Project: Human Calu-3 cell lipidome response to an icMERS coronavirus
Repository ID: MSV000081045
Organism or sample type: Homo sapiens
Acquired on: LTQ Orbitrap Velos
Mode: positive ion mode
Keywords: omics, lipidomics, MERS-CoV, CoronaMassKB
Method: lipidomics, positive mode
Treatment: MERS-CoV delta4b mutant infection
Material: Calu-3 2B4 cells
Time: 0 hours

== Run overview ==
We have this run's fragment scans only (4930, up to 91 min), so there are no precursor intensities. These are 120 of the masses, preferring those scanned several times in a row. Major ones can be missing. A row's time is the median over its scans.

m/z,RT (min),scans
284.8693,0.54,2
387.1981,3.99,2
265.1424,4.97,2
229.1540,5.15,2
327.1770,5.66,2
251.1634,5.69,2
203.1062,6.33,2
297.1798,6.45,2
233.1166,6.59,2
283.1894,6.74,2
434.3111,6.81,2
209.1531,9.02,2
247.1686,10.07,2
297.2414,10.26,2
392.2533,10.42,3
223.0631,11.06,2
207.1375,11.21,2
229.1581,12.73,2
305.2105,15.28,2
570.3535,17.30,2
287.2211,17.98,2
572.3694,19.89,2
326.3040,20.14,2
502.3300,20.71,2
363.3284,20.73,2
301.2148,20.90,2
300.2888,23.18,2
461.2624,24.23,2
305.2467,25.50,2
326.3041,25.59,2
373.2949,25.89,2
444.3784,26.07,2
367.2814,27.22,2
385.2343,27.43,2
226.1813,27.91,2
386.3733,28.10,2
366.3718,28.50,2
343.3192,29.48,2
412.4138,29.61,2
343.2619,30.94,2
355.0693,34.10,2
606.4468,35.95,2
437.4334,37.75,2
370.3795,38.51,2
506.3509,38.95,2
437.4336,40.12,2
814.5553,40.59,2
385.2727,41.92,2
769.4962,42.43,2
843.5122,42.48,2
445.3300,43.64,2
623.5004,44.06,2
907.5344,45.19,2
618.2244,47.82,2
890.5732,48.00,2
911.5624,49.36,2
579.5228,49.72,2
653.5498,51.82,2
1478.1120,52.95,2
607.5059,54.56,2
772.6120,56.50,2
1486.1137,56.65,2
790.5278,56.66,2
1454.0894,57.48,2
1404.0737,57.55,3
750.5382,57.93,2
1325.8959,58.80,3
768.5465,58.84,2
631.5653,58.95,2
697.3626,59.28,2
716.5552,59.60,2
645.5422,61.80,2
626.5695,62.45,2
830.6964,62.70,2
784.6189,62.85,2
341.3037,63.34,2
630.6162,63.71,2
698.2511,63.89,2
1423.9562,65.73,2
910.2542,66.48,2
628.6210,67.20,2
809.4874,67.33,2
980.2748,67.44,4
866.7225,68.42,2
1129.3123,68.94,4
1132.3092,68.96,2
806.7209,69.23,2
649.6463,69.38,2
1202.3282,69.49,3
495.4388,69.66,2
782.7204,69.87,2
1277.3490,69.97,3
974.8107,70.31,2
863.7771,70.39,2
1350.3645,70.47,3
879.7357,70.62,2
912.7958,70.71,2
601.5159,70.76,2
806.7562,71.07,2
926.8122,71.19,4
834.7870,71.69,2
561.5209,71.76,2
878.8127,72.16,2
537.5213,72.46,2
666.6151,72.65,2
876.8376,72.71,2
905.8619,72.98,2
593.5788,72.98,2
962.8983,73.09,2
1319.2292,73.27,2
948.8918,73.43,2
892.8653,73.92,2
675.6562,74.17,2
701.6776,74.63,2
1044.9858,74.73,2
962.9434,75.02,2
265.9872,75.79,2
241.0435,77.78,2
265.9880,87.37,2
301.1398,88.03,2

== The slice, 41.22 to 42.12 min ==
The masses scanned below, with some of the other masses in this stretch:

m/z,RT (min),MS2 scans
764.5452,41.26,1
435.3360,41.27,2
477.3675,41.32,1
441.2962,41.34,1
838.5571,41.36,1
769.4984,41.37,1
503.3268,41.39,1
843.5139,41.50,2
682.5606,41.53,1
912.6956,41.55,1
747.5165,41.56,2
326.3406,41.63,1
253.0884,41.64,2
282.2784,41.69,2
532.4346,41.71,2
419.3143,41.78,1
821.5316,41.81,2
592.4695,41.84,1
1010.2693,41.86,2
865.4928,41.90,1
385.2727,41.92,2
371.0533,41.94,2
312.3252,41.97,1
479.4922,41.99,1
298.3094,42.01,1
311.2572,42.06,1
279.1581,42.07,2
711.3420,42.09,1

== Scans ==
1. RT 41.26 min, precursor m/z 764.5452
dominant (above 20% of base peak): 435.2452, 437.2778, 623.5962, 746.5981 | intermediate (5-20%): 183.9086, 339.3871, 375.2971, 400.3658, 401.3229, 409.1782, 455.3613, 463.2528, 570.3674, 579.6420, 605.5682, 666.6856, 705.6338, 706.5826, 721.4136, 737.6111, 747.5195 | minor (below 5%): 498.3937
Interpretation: Tentative composition C40H79NO10P+. A better scan would help confirm this. Much of the strong signal is not assigned to this ion.

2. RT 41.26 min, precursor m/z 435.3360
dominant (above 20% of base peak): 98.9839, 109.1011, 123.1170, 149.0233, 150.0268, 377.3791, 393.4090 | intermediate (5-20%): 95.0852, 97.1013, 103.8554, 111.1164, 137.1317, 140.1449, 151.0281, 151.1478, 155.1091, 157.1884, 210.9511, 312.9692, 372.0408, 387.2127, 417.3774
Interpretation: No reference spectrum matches. Formula: undetermined. Fragments with one fitting formula: 151.1478 C11H19+, 137.1317 C10H17+, 123.1170 C9H15+, 111.1164 C8H15+, 109.1011 C8H13+, 97.1013 C7H13+, 95.0852 C7H11+.

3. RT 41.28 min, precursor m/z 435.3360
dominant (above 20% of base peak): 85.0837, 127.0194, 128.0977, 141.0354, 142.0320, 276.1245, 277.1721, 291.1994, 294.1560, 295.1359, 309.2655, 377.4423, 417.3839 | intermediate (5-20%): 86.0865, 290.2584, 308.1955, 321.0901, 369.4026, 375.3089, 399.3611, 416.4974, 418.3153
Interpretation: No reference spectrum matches. Formula: undetermined. Losses from the precursor: HCl to 399.3611.

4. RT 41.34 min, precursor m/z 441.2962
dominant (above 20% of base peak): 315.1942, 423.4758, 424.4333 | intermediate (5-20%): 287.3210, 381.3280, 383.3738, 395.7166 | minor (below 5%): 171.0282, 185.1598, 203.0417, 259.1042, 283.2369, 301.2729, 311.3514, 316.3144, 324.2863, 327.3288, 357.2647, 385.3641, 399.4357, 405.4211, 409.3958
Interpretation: Tentative composition C26H42NaO4+. A better scan would help confirm this.

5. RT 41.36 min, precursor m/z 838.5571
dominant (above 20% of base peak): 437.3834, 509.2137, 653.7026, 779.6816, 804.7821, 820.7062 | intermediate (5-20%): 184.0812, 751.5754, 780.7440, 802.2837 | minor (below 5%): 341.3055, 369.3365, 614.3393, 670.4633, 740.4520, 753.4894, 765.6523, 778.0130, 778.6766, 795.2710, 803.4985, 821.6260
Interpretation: Tentative composition C46H81NO10P+. Much of the strong signal is not assigned to this ion.

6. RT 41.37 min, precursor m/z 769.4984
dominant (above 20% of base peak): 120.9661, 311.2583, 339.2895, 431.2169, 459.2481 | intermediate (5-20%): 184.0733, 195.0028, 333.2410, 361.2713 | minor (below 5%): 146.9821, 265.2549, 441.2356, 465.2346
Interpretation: Tentative composition C40H75NaO10P+. Likely class: Glycerophospholipids.
Fragment ions:
195.0028 C3H9NaO6P+
311.2583 C19H35O3+
339.2895 C21H39O3+
361.2713 C21H38NaO3+
431.2169 C19H37NaO7P+
459.2481 C21H41NaO7P+

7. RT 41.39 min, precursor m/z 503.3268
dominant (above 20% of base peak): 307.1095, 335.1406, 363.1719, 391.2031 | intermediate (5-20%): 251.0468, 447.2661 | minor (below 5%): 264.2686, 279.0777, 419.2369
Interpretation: Tentatively bis(2,4-ditert-butylphenyl) ethyl phosphate, CCOP(=O)(Oc1ccc(C(C)(C)C)cc1C(C)(C)C)Oc1ccc(C(C)(C)C)cc1C(C)(C)C (C30H47O4P, [M+H]+). Likely class: Organic phosphoric acids and derivatives.
Fragment ions:
251.0468 C12H12O4P+
307.1095 C16H20O4P+
335.1406 C18H24O4P+
363.1719 C20H28O4P+
391.2031 C22H32O4P+
447.2661 C26H40O4P+ (C4H8 lost)
Structure candidates for C30H47O4P [M+H]+, most likely first:
bis(2,4-ditert-butylphenyl) ethyl phosphate, CCOP(=O)(Oc1ccc(C(C)(C)C)cc1C(C)(C)C)Oc1ccc(C(C)(C)C)cc1C(C)(C)C, p=0.65
something else, p=0.35

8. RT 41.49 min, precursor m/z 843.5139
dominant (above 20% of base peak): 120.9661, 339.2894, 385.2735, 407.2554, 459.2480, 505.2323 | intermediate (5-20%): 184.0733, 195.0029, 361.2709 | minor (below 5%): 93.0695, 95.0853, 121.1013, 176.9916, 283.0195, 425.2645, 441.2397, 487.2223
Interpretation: Tentative composition C46H77NaO10P+.
Fragment ions:
195.0029 C3H9NaO6P+
339.2894 C21H39O3+
361.2709 C21H38NaO3+
385.2735 C25H37O3+
459.2480 C21H41NaO7P+
505.2323 C25H39NaO7P+

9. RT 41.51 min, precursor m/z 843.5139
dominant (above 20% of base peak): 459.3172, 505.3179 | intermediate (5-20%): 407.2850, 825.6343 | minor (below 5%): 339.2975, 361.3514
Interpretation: Tentative composition C46H77NaO10P+.
Fragment ions:
505.3179 C29H45O7+

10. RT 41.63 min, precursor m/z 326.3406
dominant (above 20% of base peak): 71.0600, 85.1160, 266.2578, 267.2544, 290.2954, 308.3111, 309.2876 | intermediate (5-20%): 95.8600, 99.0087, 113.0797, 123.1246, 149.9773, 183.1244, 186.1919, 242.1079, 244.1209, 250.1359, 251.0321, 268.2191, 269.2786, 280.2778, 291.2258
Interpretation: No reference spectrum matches. Formula: undetermined. Fragments with one fitting formula: 71.0600 C3H7N2+.

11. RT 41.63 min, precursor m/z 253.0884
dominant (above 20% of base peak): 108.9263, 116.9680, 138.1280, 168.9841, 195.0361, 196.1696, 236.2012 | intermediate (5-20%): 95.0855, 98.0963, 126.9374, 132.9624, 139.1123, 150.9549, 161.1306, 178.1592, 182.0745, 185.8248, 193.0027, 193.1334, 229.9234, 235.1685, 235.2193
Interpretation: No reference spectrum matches. Formula: undetermined. Fragments with one fitting formula: 139.1123 C9H15O+, 95.0855 C7H11+.

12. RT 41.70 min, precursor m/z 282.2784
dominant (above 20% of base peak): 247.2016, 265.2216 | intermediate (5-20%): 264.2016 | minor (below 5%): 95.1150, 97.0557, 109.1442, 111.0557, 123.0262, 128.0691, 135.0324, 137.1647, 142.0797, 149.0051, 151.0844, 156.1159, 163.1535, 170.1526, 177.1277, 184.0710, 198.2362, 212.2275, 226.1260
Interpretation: Tentative composition C18H36NO+. Much of the strong signal is not assigned to this ion.

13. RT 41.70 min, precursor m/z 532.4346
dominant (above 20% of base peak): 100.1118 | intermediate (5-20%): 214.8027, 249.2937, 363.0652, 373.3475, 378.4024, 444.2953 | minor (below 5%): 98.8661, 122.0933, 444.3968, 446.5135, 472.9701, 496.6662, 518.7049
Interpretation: Tentative composition C33H58NO4+.
Fragment ions:
100.1118 C6H14N+
373.3475 C26H45O+

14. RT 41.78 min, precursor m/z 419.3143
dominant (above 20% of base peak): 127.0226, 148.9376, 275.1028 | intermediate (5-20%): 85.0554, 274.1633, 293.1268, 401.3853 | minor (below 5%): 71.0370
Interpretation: The ion is C26H43O4+. A better scan would help confirm this. Much of the strong signal is not assigned to this ion.

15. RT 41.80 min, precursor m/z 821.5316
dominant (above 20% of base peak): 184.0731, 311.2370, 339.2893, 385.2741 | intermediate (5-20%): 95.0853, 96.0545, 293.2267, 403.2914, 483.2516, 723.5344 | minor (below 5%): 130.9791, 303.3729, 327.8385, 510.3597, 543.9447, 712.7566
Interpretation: Ion C46H78O10P+, likely [M+H]+ of C46H77O10P; structure open. Likely class: Glycerophospholipids.
Fragment ions:
95.0853 C7H11+
293.2267 C22H29+
311.2370 C22H31O+
339.2893 C21H39O3+
385.2741 C25H37O3+
483.2516 C25H40O7P+
723.5344 C42H76O7P+ (C4H2O3 lost)

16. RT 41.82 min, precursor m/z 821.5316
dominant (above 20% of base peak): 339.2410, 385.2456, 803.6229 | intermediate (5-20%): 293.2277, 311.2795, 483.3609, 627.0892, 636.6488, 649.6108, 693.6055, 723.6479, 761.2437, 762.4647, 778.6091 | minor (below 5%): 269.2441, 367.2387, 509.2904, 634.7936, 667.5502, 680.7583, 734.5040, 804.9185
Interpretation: Tentative composition C46H78O10P+. A better scan would help confirm this.

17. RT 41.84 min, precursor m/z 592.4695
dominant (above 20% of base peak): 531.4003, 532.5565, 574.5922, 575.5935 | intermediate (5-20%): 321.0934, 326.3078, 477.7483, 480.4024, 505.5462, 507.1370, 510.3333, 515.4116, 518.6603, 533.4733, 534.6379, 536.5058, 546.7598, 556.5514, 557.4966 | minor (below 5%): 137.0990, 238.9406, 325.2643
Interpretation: Tentative composition C32H67NO6P+. A better scan would help confirm this. Much of the strong signal is not assigned to this ion.

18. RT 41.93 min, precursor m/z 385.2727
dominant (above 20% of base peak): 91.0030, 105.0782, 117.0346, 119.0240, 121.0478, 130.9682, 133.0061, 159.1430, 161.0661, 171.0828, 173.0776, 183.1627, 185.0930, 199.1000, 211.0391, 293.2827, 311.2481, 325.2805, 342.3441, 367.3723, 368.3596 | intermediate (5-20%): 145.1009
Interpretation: The ion is C25H37O3+. A better scan would help confirm this. Much of the strong signal is not assigned to this ion.

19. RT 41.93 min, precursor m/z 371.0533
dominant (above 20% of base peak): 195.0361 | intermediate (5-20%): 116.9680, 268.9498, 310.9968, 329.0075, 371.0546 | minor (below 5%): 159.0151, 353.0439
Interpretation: Likely metal adduct ion.

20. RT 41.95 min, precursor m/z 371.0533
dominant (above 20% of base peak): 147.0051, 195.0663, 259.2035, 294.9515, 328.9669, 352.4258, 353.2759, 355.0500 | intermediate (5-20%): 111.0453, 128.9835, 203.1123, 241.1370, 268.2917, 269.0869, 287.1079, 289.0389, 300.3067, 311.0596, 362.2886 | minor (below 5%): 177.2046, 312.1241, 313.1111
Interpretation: Likely metal adduct ion. A better scan would help confirm this.

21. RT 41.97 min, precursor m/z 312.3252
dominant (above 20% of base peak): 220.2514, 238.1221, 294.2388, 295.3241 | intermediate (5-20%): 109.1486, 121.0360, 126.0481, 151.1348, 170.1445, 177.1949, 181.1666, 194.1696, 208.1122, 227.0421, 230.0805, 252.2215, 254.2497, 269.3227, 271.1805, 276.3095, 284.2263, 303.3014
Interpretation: Tentative composition C20H42NO+. Much of the strong signal is not assigned to this ion.

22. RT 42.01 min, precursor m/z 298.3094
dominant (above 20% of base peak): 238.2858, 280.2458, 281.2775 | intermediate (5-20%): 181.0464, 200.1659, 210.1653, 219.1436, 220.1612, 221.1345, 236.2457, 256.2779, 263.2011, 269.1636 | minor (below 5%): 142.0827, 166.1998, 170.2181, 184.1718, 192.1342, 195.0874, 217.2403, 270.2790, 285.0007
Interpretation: Tentative composition C19H40NO+. Much of the strong signal is not assigned to this ion.

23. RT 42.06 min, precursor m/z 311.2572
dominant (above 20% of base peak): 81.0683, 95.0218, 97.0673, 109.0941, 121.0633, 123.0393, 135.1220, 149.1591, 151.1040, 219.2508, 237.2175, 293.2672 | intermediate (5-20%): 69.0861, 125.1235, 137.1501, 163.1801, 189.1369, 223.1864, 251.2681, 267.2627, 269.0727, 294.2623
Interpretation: Tentative composition C19H35O3+. A better scan would help confirm this. Much of the strong signal is not assigned to this ion.

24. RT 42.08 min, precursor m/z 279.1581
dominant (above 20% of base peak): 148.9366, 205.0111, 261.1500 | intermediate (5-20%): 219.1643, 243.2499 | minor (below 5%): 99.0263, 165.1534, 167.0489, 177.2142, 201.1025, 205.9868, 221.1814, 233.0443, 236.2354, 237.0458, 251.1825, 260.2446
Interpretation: Tentative composition C16H23O4+. Much of the strong signal is not assigned to this ion.

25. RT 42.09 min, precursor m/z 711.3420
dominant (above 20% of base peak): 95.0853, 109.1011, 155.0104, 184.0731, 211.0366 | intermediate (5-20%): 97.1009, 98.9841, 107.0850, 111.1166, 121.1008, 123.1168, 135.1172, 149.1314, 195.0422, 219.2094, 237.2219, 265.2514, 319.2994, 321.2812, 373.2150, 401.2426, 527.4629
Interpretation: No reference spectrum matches. Formula: undetermined. Fragments with one fitting formula: 135.1172 C10H15+, 123.1168 C9H15+, 121.1008 C9H13+, 111.1166 C8H15+, 109.1011 C8H13+, 107.0850 C8H11+, 97.1009 C7H13+, 95.0853 C7H11+.

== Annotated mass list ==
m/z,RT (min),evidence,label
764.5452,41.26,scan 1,tentatively C40H79NO10P+ (the spectrum may be mixed)
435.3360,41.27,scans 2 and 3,unknown
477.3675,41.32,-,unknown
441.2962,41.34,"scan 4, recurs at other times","tentatively C26H42NaO4+ (perhaps background, or a peak's tail)"
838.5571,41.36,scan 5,tentatively C46H81NO10P+ (the spectrum may be mixed)
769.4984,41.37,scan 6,tentatively C40H75NaO10P+
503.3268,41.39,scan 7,"tentatively bis(2,4-ditert-butylphenyl) ethyl phosphate, C30H47O4P [M+H]+, usually a lab contaminant"
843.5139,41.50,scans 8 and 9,tentatively C46H77NaO10P+
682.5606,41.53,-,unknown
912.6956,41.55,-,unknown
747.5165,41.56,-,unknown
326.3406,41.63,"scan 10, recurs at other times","unknown (perhaps background, or a peak's tail)"
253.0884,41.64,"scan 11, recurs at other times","unknown (perhaps background, or a peak's tail)"
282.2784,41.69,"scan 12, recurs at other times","tentatively C18H36NO+ (the spectrum may be mixed) (perhaps background, or a peak's tail)"
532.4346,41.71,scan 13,tentatively C33H58NO4+
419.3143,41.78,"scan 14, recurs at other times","probably C26H43O4+ (the spectrum may be mixed) (perhaps background, or a peak's tail)"
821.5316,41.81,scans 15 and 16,probably C46H77O10P [M+H]+
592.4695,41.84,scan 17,tentatively C32H67NO6P+ (the spectrum may be mixed)
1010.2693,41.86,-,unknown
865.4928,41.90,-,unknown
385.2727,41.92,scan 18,probably C25H37O3+ (the spectrum may be mixed)
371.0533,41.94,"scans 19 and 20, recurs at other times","probably a metal adduct ion (perhaps background, or a peak's tail)"
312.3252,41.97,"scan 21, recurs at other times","tentatively C20H42NO+ (the spectrum may be mixed) (perhaps background, or a peak's tail)"
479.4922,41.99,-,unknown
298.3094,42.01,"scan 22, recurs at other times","tentatively C19H40NO+ (the spectrum may be mixed) (perhaps background, or a peak's tail)"
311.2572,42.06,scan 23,tentatively C19H35O3+ (the spectrum may be mixed)
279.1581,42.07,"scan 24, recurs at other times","tentatively C16H23O4+ (the spectrum may be mixed) (perhaps background, or a peak's tail)"
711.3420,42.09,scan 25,unknown